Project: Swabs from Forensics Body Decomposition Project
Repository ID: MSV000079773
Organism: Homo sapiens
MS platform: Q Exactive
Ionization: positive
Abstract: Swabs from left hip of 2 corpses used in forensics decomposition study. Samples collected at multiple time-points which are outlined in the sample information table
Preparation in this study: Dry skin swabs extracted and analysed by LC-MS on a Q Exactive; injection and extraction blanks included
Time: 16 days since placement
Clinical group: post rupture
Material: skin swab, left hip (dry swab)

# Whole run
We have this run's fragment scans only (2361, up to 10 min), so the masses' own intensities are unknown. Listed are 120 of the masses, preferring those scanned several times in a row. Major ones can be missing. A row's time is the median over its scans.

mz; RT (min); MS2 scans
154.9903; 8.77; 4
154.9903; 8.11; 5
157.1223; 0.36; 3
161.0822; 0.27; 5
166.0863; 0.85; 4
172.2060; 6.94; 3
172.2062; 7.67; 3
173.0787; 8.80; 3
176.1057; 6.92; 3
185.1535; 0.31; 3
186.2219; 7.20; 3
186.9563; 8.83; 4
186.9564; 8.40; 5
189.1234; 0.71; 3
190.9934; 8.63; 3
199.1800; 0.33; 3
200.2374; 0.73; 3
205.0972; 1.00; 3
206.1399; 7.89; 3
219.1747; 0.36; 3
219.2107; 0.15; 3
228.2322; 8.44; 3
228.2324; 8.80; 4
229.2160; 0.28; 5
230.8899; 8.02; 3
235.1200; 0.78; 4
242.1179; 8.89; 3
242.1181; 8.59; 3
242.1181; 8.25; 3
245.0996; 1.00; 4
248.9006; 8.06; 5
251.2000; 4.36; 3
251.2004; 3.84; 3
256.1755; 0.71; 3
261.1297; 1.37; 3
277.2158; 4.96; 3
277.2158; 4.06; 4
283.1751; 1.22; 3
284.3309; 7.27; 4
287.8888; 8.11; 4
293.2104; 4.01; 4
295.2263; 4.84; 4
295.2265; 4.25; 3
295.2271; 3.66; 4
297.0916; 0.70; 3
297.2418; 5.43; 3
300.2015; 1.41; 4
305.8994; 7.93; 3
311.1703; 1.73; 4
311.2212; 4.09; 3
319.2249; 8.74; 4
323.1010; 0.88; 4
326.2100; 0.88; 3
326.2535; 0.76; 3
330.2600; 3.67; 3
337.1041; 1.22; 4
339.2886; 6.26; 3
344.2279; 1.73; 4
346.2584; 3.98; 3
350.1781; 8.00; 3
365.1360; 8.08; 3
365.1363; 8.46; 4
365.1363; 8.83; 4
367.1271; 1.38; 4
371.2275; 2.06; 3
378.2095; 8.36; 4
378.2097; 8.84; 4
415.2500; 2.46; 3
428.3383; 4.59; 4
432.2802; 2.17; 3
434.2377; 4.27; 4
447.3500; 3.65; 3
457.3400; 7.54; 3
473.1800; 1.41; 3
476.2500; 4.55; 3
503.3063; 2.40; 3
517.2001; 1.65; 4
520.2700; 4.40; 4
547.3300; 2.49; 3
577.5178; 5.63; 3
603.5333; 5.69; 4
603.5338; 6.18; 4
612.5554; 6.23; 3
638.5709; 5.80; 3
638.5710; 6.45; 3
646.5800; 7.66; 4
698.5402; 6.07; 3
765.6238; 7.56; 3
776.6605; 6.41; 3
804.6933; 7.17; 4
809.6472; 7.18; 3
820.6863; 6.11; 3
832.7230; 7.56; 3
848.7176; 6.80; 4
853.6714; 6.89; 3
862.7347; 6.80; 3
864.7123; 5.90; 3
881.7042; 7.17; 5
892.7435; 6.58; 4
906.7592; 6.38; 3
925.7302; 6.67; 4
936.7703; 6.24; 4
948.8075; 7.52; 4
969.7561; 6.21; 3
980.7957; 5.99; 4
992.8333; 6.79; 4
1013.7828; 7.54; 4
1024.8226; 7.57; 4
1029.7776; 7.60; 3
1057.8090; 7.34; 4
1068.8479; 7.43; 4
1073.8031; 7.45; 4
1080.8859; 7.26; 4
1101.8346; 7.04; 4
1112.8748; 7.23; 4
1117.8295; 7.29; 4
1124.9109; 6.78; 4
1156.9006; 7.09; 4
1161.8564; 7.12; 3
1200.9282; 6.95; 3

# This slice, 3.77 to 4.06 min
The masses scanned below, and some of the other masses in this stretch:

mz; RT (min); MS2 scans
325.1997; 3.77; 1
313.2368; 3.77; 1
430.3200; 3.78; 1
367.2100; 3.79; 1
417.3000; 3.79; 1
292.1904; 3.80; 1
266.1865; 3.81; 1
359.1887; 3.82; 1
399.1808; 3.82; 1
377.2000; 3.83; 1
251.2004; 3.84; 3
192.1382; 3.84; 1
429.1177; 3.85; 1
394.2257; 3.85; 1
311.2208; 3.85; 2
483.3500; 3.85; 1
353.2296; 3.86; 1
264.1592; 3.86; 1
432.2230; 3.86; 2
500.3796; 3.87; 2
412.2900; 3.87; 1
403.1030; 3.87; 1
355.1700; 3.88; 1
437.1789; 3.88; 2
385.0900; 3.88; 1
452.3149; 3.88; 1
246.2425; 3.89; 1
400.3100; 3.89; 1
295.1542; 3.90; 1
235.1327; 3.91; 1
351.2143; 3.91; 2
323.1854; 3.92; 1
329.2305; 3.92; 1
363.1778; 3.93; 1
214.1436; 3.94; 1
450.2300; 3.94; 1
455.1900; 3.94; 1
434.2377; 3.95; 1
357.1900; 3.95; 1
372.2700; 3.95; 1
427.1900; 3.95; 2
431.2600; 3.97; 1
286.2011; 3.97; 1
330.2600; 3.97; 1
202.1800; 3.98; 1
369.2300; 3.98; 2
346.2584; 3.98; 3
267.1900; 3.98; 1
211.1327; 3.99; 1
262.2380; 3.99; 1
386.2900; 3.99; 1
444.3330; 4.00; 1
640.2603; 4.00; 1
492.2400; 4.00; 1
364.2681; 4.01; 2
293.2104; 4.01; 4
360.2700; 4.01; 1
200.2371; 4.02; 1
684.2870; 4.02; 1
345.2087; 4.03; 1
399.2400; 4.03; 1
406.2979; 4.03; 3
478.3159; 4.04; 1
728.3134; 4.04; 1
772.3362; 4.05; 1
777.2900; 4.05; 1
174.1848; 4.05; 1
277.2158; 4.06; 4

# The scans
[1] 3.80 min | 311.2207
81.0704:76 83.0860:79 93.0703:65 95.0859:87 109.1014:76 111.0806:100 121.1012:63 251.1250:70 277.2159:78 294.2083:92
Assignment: Ion formula C18H31O4+; adduct and structure open.
Annotated peaks:
81.0704: C6H9+
83.0860: C6H11+
93.0703: C7H9+
95.0859: C7H11+
109.1014: C8H13+
111.0806: C7H11O+
121.1012: C9H13+

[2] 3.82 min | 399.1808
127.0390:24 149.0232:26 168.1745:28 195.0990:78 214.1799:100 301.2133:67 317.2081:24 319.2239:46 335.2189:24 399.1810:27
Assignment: Mass differences fit SO3 to 319.2239. Fragments with one fitting formula: 168.1745 C11H22N+. No confident formula. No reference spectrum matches.

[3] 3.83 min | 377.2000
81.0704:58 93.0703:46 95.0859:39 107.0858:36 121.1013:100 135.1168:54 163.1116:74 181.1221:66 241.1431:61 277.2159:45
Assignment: Best ion formula, uncertain: C18H33O6S+. This ion alone may not settle the call.
Annotated peaks:
81.0704: C6H9+
93.0703: C7H9+
95.0859: C7H11+
107.0858: C8H11+
121.1013: C9H13+
135.1168: C10H15+
163.1116: C11H15O+
181.1221: C11H17O2+
241.1431: C13H21O4+
277.2159: C18H29O2+

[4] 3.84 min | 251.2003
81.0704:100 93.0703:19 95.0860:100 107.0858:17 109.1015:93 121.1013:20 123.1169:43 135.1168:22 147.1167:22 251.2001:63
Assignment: Ion formula C16H27O2+; adduct and structure open.
Annotated peaks:
81.0704: C6H9+
93.0703: C7H9+
95.0860: C7H11+
107.0858: C8H11+
109.1015: C8H13+
121.1013: C9H13+
123.1169: C9H15+
135.1168: C10H15+
147.1167: C11H15+
251.2001: precursor

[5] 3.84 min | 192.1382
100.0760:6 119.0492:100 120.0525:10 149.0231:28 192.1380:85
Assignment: Ion formula C12H18NO+; adduct and structure open.
Annotated peaks:
100.0760: C5H10NO+ (C7H8 lost)
119.0492: C8H7O+ (C4H11N lost)
192.1380: precursor

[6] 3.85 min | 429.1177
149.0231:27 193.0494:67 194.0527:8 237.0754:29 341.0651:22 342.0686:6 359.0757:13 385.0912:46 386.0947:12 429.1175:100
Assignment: Ion C22H21O9+, likely [M+H]+ of C22H20O9; structure open.
Candidates for C22H20O9 [M+H]+, with the chance of each:
O=C1OCCOCCOC(=O)c2ccc(cc2)C(=O)OCCOC(=O)c2ccc1cc2 52%
O=C1OCCOCCOC(=O)c2cccc(c2)C(=O)OCCOC(=O)c2cccc1c2 8%
none of these 40%
Annotated peaks:
149.0231: C8H5O3+
193.0494: C10H9O4+
237.0754: C12H13O5+
341.0651: C18H13O7+ (C4H8O2 lost)
359.0757: C18H15O8+ (C4H6O lost)
385.0912: C20H17O8+ (C2H4O lost)
429.1175: precursor

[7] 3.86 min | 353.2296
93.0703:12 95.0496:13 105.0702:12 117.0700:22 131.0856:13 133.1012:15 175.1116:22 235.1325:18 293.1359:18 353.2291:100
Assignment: Fragments with one fitting formula: 131.0856 C10H11+, 117.0700 C9H9+, 105.0702 C8H9+, 95.0496 C6H7O+, 93.0703 C7H9+. No confident formula. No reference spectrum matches.

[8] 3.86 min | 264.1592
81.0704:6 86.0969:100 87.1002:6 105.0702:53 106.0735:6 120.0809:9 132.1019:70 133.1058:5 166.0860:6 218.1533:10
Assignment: Ion C15H22NO3+, likely [M+H]+ of C15H21NO3; structure open. Class: Carboxylic acids and derivatives.
Annotated peaks:
81.0704: C6H9+
86.0969: C5H12N+
105.0702: C8H9+
120.0809: C8H10N+
132.1019: C6H14NO2+
166.0860: C9H12NO2+ (C6H10O lost)
218.1533: C14H20NO+ (CH2O2 lost)

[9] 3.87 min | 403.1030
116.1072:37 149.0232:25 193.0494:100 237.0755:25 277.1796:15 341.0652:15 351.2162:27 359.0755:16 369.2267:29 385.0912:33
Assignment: Best ion formula, uncertain: C20H19O9+.
Annotated peaks:
149.0232: C8H5O3+
193.0494: C10H9O4+
237.0755: C12H13O5+
341.0652: C18H13O7+ (C2H6O2 lost)
359.0755: C18H15O8+ (C2H4O lost)
385.0912: C20H17O8+ (H2O lost)

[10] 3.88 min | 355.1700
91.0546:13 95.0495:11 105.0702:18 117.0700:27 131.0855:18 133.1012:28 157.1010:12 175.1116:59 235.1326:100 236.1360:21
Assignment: Fragments with one fitting formula: 157.1010 C12H13+, 131.0855 C10H11+, 117.0700 C9H9+, 105.0702 C8H9+, 95.0495 C6H7O+, 91.0546 C7H7+. No confident formula. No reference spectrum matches.

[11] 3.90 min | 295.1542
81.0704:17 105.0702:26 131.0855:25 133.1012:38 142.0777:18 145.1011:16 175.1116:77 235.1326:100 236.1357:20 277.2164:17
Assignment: Ion C16H23O5+, likely [M+H]+ of C16H22O5; structure open.
Annotated peaks:
81.0704: C6H9+
105.0702: C8H9+
131.0855: C10H11+
142.0777: C11H10+•
145.1011: C11H13+
175.1116: C12H15O+
235.1326: C14H19O3+ (C2H4O2 lost)

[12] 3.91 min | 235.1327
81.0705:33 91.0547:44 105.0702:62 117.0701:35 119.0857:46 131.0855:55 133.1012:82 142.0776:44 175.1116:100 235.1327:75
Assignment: Ion formula C14H19O3+; adduct and structure open.
Annotated peaks:
81.0705: C6H9+
91.0547: C7H7+
105.0702: C8H9+
117.0701: C9H9+
119.0857: C9H11+
131.0855: C10H11+
142.0776: C11H10+•
175.1116: C12H15O+ (C2H4O2 lost)
235.1327: precursor

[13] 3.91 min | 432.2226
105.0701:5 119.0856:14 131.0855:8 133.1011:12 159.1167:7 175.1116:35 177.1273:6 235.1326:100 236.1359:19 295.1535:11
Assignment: Ion C20H34NO9+, likely [M+NH4]+ of C20H30O9; structure open. Class: Carboxylic acids and derivatives.
Annotated peaks:
105.0701: C8H9+
119.0856: C9H11+
131.0855: C10H11+
159.1167: C12H15+
175.1116: C12H15O+
177.1273: C12H17O+
235.1326: C14H19O3+
295.1535: C16H23O5+

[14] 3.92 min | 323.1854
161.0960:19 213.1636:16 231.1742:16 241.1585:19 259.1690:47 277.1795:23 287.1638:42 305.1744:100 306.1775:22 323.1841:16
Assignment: Ion formula C18H27O5+; adduct and structure open.
Annotated peaks:
161.0960: C11H13O+
213.1636: C16H21+
231.1742: C16H23O+ (C2H4O4 lost)
241.1585: C17H21O+
259.1690: C17H23O2+ (CH2O2 + H2O lost)
277.1795: C17H25O3+ (CH2O2 lost)
287.1638: C18H23O3+ (2 H2O lost)
305.1744: C18H25O4+ (H2O lost)
323.1841: precursor

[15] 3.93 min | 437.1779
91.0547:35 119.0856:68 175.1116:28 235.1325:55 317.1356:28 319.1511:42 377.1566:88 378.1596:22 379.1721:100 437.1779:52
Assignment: Appears at about the same time as scan 13, and together they fit one molecule, C20H30O9, as [M+NH4]+ there and [M+Na]+ here. That would make the ion C20H30NaO9+.
Annotated peaks:
91.0547: C7H7+
119.0856: C9H11+
175.1116: C12H15O+
235.1325: C14H19O3+
317.1356: C16H22NaO5+
319.1511: C16H24NaO5+
377.1566: C18H26NaO7+ (C2H4O2 lost)
379.1721: C18H28NaO7+ (C2H2O2 lost)
437.1779: precursor

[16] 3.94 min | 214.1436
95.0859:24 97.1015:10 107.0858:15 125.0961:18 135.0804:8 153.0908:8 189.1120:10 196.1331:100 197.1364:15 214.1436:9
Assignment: Ion formula C11H20NO3+; adduct and structure open.
Annotated peaks:
95.0859: C7H11+
97.1015: C7H13+
107.0858: C8H11+
125.0961: C8H13O+ (C3H7NO2 lost)
135.0804: C9H11O+
153.0908: C9H13O2+ (C2H7NO lost)
196.1331: C11H18NO2+ (H2O lost)
214.1436: precursor

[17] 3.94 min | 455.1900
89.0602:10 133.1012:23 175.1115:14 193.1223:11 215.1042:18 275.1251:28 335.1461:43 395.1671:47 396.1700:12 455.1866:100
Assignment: Ion C20H32NaO10+, likely [M+Na]+ of C20H32O10; structure open.
Candidates for C20H32O10 [M+Na]+, with the chance of each:
5,6,7,8-tetraacetyloxydodecanoic acid, CCCCC(OC(C)=O)C(OC(C)=O)C(OC(C)=O)C(CCCC(=O)O)OC(C)=O 20%
none of these 80%
Annotated peaks:
89.0602: C4H9O2+
175.1115: C12H15O+
193.1223: C12H17O2+
215.1042: C12H16NaO2+
275.1251: C14H20NaO4+
335.1461: C16H24NaO6+
395.1671: C18H28NaO8+ (C2H4O2 lost)
455.1866: precursor

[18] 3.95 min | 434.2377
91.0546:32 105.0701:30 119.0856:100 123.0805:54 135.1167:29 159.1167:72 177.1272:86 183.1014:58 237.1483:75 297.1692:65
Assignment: Ion C20H36NO9+, likely [M+NH4]+ of C20H32O9; structure open. Class: Carboxylic acids and derivatives.
Annotated peaks:
91.0546: C7H7+
105.0701: C8H9+
119.0856: C9H11+
123.0805: C8H11O+
135.1167: C10H15+
159.1167: C12H15+
177.1272: C12H17O+
183.1014: C10H15O3+
237.1483: C14H21O3+
297.1692: C16H25O5+

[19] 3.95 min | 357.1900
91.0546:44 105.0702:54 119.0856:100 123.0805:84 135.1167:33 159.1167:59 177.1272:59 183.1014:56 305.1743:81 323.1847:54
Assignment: Ion C18H29O7+, likely [M+H]+ of C18H28O7; structure open.
Annotated peaks:
91.0546: C7H7+
105.0702: C8H9+
119.0856: C9H11+
123.0805: C8H11O+
135.1167: C10H15+
159.1167: C12H15+
177.1272: C12H17O+
183.1014: C10H15O3+

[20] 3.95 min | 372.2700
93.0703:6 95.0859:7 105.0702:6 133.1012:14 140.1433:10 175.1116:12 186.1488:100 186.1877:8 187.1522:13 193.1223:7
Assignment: Fragments with one fitting formula: 140.1433 C9H18N+, 105.0702 C8H9+, 95.0859 C7H11+, 93.0703 C7H9+. No confident formula. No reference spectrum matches.

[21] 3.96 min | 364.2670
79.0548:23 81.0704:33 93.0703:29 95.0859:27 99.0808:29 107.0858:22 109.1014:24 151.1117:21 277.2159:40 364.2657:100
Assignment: Tentative formulas, best first: C18H38NO6+ 0.73. Under C18H38NO6+: fragment formulas: 151.1117 C10H15O+, 109.1014 C8H13+, 107.0858 C8H11+, 99.0808 C6H11O+, 95.0859 C7H11+, 93.0703 C7H9+, 81.0704 C6H9+, 79.0548 C6H7+. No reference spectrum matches.

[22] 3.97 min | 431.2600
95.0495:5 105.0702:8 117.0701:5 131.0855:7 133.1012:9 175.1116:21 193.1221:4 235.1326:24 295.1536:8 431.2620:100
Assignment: Fragments with one fitting formula: 131.0855 C10H11+, 117.0701 C9H9+, 105.0702 C8H9+, 95.0495 C6H7O+. No confident formula. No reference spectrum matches.

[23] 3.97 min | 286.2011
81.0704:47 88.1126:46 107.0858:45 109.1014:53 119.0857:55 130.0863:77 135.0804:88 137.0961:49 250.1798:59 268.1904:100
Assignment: Ion formula C15H28NO4+; adduct and structure open.
Annotated peaks:
81.0704: C6H9+
88.1126: C5H14N+
107.0858: C8H11+
109.1014: C8H13+
119.0857: C9H11+
130.0863: C6H12NO2+
135.0804: C9H11O+
137.0961: C9H13O+
250.1798: C15H24NO2+ (2 H2O lost)
268.1904: C15H26NO3+ (H2O lost)

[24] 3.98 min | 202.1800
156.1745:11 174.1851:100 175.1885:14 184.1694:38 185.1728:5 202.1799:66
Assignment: Ion C11H24NO2+, likely [M+H]+ of C11H23NO2; structure open.
Candidates for C11H23NO2 [M+H]+, with the chance of each:
CCCCCCCCN(C=O)CCO (in silico) 18%
none of these 82%
Annotated peaks:
156.1745: C10H22N+ (CH2O2 lost)
174.1851: C10H24NO+ (CO lost)
184.1694: C11H22NO+ (H2O lost)
202.1799: precursor

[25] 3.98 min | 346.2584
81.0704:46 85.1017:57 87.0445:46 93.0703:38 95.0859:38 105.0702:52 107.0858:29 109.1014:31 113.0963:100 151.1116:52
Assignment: Best ion formula, uncertain: C18H36NO5+. This scan alone may not settle the call.
Annotated peaks:
81.0704: C6H9+
85.1017: C6H13+
87.0445: C4H7O2+
93.0703: C7H9+
95.0859: C7H11+
105.0702: C8H9+
107.0858: C8H11+
109.1014: C8H13+
113.0963: C7H13O+
151.1116: C10H15O+

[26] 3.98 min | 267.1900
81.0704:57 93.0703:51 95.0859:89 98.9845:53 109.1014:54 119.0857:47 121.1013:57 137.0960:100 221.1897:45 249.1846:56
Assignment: Fragments with one fitting formula: 121.1013 C9H13+, 119.0857 C9H11+, 109.1014 C8H13+, 95.0859 C7H11+, 93.0703 C7H9+, 81.0704 C6H9+. No confident formula. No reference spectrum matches.

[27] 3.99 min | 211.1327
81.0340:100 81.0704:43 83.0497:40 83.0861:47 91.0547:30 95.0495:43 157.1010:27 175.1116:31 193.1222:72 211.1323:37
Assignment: Ion formula C12H19O3+; adduct and structure open.
Annotated peaks:
81.0340: C5H5O+
81.0704: C6H9+
83.0497: C5H7O+
83.0861: C6H11+
91.0547: C7H7+
95.0495: C6H7O+
157.1010: C12H13+ (3 H2O lost)
175.1116: C12H15O+ (2 H2O lost)
193.1222: C12H17O2+ (H2O lost)
211.1323: precursor

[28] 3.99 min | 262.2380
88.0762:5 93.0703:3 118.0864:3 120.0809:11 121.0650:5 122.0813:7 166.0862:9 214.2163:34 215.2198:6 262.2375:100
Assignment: Best ion formula, uncertain: C14H32NO3+.
Annotated peaks:
88.0762: C4H10NO+
93.0703: C7H9+
118.0864: C5H12NO2+
122.0813: C4H12NO3+
214.2163: C13H28NO+ (CH4O2 lost)
262.2375: precursor

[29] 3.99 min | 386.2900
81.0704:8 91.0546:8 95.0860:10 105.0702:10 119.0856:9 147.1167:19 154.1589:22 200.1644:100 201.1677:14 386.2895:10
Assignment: Best ion formula, uncertain: C21H40NO5+.
Annotated peaks:
81.0704: C6H9+
91.0546: C7H7+
95.0860: C7H11+
105.0702: C8H9+
119.0856: C9H11+
147.1167: C11H15+
154.1589: C10H20N+
200.1644: C11H22NO2+
386.2895: precursor

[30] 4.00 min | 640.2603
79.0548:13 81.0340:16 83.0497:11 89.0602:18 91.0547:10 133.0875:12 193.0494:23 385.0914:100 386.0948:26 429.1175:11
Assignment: Fragments with one fitting formula: 91.0547 C7H7+, 89.0602 C4H9O2+, 83.0497 C5H7O+, 81.0340 C5H5O+, 79.0548 C6H7+. Possible markers: 89.0602 (polyethylene glycol unit). No confident formula. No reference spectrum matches.

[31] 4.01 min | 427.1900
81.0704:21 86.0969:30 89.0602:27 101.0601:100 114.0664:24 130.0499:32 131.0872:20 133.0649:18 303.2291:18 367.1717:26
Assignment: Mass differences fit C2H4O2 to 367.1717. Fragments with one fitting formula: 130.0499 C5H8NO3+, 101.0601 C5H9O2+, 89.0602 C4H9O2+, 86.0969 C5H12N+, 81.0704 C6H9+. Possible markers: 89.0602 (polyethylene glycol unit), 86.0969 (leucine or isoleucine immonium). No confident formula. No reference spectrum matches.

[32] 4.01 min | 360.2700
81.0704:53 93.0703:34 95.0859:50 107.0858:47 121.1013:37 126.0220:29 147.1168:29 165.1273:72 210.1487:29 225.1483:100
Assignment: Fragments with one fitting formula: 147.1168 C11H15+, 121.1013 C9H13+, 107.0858 C8H11+, 95.0859 C7H11+, 93.0703 C7H9+, 81.0704 C6H9+. No confident formula. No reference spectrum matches.

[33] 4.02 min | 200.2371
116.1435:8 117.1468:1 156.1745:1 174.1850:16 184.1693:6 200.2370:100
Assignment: Best ion formula, uncertain: C13H30N+.

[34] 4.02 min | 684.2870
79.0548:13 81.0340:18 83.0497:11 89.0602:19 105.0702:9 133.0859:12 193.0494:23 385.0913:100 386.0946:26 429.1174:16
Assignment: Fragments with one fitting formula: 105.0702 C8H9+, 89.0602 C4H9O2+, 83.0497 C5H7O+, 81.0340 C5H5O+, 79.0548 C6H7+. Possible markers: 89.0602 (polyethylene glycol unit). No confident formula. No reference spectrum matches.

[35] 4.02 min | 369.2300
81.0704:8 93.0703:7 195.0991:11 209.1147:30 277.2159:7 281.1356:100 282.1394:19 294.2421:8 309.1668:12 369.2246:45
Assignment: Fragments with one fitting formula: 93.0703 C7H9+, 81.0704 C6H9+. No confident formula. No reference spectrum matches.

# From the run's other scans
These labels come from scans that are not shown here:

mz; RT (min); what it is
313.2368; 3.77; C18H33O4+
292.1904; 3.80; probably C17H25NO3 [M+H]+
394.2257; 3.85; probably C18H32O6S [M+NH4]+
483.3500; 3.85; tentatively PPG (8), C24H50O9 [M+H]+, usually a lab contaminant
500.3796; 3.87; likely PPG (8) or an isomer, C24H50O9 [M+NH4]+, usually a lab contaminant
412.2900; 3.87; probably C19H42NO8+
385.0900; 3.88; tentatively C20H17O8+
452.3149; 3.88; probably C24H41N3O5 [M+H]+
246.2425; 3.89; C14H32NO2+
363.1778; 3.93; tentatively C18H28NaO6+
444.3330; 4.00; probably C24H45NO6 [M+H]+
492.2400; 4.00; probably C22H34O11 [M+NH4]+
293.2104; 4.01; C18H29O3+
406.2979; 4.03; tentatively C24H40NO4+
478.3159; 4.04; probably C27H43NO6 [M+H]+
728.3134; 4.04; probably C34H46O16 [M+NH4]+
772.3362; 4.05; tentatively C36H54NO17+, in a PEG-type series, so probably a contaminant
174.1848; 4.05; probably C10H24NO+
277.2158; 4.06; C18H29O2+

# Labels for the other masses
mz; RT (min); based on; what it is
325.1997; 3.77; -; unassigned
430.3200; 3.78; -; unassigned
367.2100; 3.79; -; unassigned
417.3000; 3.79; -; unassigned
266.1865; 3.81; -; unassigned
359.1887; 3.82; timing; probably [M+H-H2O]+ of the molecule that gives 394.2257 (C18H32O6S)
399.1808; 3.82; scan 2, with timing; probably [M+Na]+ of the molecule that gives 394.2257 (C18H32O6S)
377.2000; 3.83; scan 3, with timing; probably [M+H]+ of the molecule that gives 394.2257 (C18H32O6S)
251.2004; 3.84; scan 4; C16H27O2+
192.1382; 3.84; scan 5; C12H18NO+
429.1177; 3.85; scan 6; probably C22H20O9 [M+H]+
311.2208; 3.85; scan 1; C18H31O4+
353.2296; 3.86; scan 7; unassigned
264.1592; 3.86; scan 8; probably C15H21NO3 [M+H]+
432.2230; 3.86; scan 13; probably C20H30O9 [M+NH4]+
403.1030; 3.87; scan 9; tentatively C20H19O9+
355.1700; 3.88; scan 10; unassigned
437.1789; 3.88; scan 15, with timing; probably [M+Na]+ of the molecule that gives 432.2230 (C20H30O9)
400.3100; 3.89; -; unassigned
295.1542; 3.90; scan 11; probably C16H22O5 [M+H]+
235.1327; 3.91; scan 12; C14H19O3+
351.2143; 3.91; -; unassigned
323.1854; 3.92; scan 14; C18H27O5+
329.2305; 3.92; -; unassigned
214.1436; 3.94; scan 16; C11H20NO3+
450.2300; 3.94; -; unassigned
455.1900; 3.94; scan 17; probably C20H32O10 [M+Na]+
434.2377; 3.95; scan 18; probably C20H32O9 [M+NH4]+
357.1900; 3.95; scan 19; probably C18H28O7 [M+H]+
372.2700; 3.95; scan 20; unassigned
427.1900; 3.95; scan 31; unassigned
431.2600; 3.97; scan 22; unassigned
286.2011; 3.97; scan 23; C15H28NO4+
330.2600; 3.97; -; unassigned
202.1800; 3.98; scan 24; probably C11H23NO2 [M+H]+
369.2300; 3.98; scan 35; unassigned
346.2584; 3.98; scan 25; tentatively C18H36NO5+
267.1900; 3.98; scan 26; unassigned
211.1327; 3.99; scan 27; C12H19O3+
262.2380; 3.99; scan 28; tentatively C14H32NO3+
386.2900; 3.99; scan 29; tentatively C21H40NO5+
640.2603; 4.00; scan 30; unassigned
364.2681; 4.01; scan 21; unassigned
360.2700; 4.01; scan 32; unassigned
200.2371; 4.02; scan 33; tentatively C13H30N+
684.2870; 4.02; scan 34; unassigned
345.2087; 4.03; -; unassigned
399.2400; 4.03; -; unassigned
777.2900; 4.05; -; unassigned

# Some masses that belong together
- At 3.85 min, 4 masses probably come from one molecule, C18H32O6S: 394.2257 [M+NH4]+, 377.2000 [M+H]+, 399.1808 [M+Na]+ and 359.1887 [M+H-H2O]+.
- At 3.86 min, 2 masses probably come from one molecule, C20H30O9: 432.2230 [M+NH4]+ and 437.1789 [M+Na]+.